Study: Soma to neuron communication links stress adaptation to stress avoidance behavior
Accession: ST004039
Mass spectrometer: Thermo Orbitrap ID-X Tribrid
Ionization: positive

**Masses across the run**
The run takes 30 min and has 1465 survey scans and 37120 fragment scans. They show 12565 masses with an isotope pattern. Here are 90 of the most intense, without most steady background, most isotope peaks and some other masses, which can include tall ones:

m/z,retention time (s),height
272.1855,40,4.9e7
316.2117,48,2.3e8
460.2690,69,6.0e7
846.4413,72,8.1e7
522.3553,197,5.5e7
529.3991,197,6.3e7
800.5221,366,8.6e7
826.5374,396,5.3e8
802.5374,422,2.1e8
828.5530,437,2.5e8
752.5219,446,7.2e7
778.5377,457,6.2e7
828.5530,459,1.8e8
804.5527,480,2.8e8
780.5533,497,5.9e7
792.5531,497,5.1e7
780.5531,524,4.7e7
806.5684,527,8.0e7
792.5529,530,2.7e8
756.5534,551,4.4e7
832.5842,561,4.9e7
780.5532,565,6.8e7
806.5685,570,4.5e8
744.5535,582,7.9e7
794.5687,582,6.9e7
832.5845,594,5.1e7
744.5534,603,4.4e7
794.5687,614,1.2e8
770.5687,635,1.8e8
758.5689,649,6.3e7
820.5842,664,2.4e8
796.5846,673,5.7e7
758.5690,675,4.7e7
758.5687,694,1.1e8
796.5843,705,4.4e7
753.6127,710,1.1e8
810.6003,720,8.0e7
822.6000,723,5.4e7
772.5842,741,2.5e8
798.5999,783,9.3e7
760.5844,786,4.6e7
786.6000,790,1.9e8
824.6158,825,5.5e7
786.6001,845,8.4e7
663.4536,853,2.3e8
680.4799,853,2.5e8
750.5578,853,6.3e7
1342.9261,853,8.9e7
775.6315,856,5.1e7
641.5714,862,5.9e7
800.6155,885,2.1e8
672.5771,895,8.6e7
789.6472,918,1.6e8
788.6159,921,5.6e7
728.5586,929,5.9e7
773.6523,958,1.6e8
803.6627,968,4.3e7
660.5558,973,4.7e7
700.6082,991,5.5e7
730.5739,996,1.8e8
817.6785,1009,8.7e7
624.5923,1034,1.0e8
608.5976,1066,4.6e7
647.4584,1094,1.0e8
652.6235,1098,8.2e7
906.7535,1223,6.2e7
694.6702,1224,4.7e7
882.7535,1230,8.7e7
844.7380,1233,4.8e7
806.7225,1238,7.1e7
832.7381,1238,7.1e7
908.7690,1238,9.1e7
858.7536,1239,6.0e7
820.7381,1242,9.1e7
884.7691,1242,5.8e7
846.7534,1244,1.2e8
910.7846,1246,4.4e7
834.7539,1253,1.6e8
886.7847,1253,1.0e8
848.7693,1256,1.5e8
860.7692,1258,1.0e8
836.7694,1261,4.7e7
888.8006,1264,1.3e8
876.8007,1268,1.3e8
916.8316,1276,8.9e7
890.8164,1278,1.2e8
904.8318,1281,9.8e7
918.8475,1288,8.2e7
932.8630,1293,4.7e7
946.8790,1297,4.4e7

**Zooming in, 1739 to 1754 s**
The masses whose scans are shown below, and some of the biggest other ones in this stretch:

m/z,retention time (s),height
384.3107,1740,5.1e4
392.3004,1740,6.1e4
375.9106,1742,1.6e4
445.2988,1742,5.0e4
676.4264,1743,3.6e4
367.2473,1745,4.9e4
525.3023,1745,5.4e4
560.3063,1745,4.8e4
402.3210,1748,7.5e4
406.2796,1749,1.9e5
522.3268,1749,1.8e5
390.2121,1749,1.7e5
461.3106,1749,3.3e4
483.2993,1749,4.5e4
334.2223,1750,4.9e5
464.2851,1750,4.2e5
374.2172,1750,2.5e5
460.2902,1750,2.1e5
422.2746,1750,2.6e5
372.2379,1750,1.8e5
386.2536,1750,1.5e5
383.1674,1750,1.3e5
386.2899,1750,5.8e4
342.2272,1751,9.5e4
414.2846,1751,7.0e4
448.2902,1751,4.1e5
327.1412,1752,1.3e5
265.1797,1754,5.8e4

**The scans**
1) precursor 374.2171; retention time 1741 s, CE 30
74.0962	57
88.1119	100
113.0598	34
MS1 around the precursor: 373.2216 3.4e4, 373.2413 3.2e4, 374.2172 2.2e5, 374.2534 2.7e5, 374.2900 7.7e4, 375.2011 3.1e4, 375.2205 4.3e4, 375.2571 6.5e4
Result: Best ion formula, uncertain: C18H32NO7+. This scan alone may not settle the call. Confidence 0.85. The spectrum may be mixed.
Peak formulas, by exact mass: 113.0598 C6H9O2+; 88.1119 C5H14N+; 74.0962 C4H12N+

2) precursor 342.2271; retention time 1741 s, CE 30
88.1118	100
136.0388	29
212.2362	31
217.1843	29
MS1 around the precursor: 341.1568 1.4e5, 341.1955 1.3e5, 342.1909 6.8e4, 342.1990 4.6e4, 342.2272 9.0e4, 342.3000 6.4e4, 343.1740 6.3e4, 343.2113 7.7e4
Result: Best ion formula, uncertain: C18H32NO5+. This ion alone may not settle the call. Confidence 0.81. The spectrum may be mixed.
Peak formulas, by exact mass: 212.2362 C14H30N+; 136.0388 C7H6NO2+; 88.1118 C5H14N+

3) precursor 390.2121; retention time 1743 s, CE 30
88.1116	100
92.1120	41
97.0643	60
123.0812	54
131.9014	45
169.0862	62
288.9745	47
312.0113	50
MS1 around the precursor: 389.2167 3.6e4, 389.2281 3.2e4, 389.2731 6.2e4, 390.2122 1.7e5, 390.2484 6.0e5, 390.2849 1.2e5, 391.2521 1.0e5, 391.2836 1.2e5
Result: Best ion formula, uncertain: C18H32NO8+. This scan alone may not settle the call. The spectrum may be mixed.

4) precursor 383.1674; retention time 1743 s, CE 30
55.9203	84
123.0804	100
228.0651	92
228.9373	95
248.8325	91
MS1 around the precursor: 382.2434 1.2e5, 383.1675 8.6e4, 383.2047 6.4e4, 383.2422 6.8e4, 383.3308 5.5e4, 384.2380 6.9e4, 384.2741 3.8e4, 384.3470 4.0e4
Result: The ion is C17H28NaO8+. This ion alone may not settle the call. The spectrum may be mixed.

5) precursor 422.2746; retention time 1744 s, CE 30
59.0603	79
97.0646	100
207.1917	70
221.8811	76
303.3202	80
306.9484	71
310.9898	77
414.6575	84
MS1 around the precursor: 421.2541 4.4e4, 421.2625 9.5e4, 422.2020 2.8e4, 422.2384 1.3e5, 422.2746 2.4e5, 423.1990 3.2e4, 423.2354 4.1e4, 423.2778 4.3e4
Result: Best ion formula, uncertain: C20H40NO8+. This ion alone may not settle the call. Much of the strong signal is not assigned to this ion.

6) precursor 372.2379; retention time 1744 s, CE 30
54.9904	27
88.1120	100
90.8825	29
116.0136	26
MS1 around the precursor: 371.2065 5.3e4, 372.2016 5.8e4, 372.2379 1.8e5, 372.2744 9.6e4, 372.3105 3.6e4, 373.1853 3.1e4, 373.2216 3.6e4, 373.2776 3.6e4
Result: Best ion formula, uncertain: C19H34NO6+. This scan alone may not settle the call. Confidence 0.83. The spectrum may be mixed.
Peak formulas, by exact mass: 88.1120 C5H14N+

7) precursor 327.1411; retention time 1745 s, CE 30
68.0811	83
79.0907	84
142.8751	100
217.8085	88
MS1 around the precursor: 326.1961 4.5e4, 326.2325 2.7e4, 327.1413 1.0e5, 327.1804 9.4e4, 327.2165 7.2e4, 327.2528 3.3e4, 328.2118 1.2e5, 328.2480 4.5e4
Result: Best ion formula, uncertain: C14H24NaO7+. This ion alone may not settle the call. Much of the strong signal is not assigned to this ion. The spectrum may be mixed.

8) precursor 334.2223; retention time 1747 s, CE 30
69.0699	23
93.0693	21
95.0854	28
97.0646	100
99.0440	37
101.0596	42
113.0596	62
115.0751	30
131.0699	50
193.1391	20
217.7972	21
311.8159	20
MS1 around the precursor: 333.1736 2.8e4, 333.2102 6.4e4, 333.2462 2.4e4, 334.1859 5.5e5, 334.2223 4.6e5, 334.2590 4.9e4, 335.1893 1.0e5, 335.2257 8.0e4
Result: Likely formula C16H28O6 ([M+NH4]+, ion C16H32NO6+). Confidence 0.73. The spectrum may be mixed.
Peak formulas, by exact mass: 131.0699 C6H11O3+; 115.0751 C6H11O2+; 113.0596 C6H9O2+; 101.0596 C5H9O2+; 99.0440 C5H7O2+; 97.0646 C6H9O+; 95.0854 C7H11+; 93.0693 C7H9+; 69.0699 C5H9+

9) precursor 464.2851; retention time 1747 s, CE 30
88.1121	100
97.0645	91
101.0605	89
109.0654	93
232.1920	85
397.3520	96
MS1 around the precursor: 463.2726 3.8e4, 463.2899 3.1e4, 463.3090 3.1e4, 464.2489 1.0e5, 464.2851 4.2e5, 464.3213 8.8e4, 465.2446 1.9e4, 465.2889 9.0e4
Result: Best ion formula, uncertain: C22H42NO9+. This ion alone may not settle the call. Confidence 0.59.
Peak formulas, by exact mass: 109.0654 C7H9O+; 97.0645 C6H9O+; 88.1121 C5H14N+

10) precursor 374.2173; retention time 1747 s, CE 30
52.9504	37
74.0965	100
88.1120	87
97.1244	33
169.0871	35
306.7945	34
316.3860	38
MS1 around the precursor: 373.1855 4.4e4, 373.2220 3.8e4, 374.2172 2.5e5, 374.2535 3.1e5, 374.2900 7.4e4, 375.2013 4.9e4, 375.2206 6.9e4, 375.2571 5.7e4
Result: Best ion formula, uncertain: C18H32NO7+. This scan alone may not settle the call. Confidence 0.85. The spectrum may be mixed.
Peak formulas, by exact mass: 88.1120 C5H14N+; 74.0965 C4H12N+

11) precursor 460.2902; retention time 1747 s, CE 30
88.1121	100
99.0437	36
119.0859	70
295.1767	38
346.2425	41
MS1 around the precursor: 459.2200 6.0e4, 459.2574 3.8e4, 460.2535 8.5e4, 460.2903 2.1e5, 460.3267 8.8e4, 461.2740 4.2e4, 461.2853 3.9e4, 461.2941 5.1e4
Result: Best ion formula, uncertain: C23H42NO8+. This scan alone may not settle the call. Confidence 0.86. The spectrum may be mixed.
Peak formulas, by exact mass: 295.1767 C16H25NO4+•; 119.0859 C9H11+; 99.0437 C5H7O2+; 88.1121 C5H14N+

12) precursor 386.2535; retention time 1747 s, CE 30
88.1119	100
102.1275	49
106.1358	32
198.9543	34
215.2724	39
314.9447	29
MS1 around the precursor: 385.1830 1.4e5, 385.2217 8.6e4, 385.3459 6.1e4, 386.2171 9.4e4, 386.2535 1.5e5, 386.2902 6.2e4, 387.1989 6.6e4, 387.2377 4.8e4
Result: Best ion formula, uncertain: C20H36NO6+. Confidence 0.66. The spectrum may be mixed.
Peak formulas, by exact mass: 102.1275 C6H16N+; 88.1119 C5H14N+

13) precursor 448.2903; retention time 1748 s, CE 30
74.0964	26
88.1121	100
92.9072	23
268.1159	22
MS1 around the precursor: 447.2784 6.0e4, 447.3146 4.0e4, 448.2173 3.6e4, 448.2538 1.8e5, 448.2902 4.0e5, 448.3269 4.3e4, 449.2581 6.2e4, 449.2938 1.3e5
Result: The ion is C22H42NO8+. This scan alone may not settle the call. Confidence 0.91.

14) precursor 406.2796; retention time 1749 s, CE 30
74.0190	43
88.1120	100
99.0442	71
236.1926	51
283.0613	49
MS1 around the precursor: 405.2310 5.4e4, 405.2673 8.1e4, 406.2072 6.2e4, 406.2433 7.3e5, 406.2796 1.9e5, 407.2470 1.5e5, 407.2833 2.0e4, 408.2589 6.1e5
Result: Best ion formula, uncertain: C20H40NO7+. This scan alone may not settle the call. Confidence 0.83. The spectrum may be mixed.
Peak formulas, by exact mass: 99.0442 C5H7O2+; 88.1120 C5H14N+

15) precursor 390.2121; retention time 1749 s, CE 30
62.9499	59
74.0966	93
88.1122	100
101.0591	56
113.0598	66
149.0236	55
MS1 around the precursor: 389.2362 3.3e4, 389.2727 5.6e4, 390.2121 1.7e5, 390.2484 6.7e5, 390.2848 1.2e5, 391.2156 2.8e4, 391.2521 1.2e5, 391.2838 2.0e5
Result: Best ion formula, uncertain: C18H32NO8+. This scan alone may not settle the call. Confidence 0.80. The spectrum may be mixed.
Peak formulas, by exact mass: 149.0236 C8H5O3+; 113.0598 C6H9O2+; 101.0591 C5H9O2+

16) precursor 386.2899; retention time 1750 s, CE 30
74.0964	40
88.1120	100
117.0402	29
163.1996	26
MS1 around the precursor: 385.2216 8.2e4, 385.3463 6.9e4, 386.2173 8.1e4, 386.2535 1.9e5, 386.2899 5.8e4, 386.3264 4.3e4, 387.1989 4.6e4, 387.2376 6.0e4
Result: The ion is C21H40NO5+. Confidence 0.95.
Peak formulas, by exact mass: 88.1120 C5H14N+; 74.0964 C4H12N+

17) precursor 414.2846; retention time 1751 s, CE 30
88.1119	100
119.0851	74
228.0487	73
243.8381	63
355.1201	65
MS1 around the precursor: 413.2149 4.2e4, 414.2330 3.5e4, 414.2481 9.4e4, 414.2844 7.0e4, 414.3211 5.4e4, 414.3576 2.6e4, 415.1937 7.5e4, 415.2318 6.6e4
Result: Best ion formula, uncertain: C22H40NO6+. Much of the strong signal is not assigned to this ion. The spectrum may be mixed.

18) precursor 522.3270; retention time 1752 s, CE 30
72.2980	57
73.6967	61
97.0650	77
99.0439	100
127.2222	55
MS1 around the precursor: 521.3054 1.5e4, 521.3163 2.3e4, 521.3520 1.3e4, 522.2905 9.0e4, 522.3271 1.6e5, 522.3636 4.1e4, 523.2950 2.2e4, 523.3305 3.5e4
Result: Best ion formula, uncertain: C25H48NO10+. Confidence 0.66.
Peak formulas, by exact mass: 99.0439 C5H7O2+; 97.0650 C6H9O+

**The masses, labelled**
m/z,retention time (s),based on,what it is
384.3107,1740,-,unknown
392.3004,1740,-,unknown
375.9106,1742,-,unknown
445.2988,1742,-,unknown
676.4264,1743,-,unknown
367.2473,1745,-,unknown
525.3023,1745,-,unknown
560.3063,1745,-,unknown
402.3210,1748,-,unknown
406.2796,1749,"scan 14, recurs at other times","tentatively C20H40NO7+ (the spectrum may be mixed) (perhaps background, or a peak's tail)"
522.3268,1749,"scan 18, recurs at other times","tentatively C25H48NO10+ (perhaps background, or a peak's tail)"
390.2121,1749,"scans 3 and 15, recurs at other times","tentatively C18H32NO8+ (the spectrum may be mixed) (perhaps background, or a peak's tail)"
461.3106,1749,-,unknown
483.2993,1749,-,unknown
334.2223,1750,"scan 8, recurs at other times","probably C16H28O6 [M+NH4]+ (the spectrum may be mixed) (perhaps background, or a peak's tail)"
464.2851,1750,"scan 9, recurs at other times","tentatively C22H42NO9+ (perhaps background, or a peak's tail)"
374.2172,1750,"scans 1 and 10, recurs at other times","tentatively C18H32NO7+ (the spectrum may be mixed) (perhaps background, or a peak's tail)"
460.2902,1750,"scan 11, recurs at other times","tentatively C23H42NO8+ (the spectrum may be mixed) (perhaps background, or a peak's tail)"
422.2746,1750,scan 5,tentatively C20H40NO8+ (the spectrum may be mixed)
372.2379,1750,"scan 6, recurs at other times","tentatively C19H34NO6+ (the spectrum may be mixed) (perhaps background, or a peak's tail)"
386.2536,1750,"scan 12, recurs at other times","tentatively C20H36NO6+ (the spectrum may be mixed) (perhaps background, or a peak's tail)"
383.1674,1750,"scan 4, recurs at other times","probably C17H28NaO8+ (the spectrum may be mixed) (perhaps background, or a peak's tail)"
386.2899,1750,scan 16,C21H40NO5+
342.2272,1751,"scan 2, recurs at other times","tentatively C18H32NO5+ (the spectrum may be mixed) (perhaps background, or a peak's tail)"
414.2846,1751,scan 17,tentatively C22H40NO6+ (the spectrum may be mixed)
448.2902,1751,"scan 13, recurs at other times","probably C22H42NO8+ (perhaps background, or a peak's tail)"
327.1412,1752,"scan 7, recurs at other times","tentatively C14H24NaO7+ (the spectrum may be mixed) (perhaps background, or a peak's tail)"
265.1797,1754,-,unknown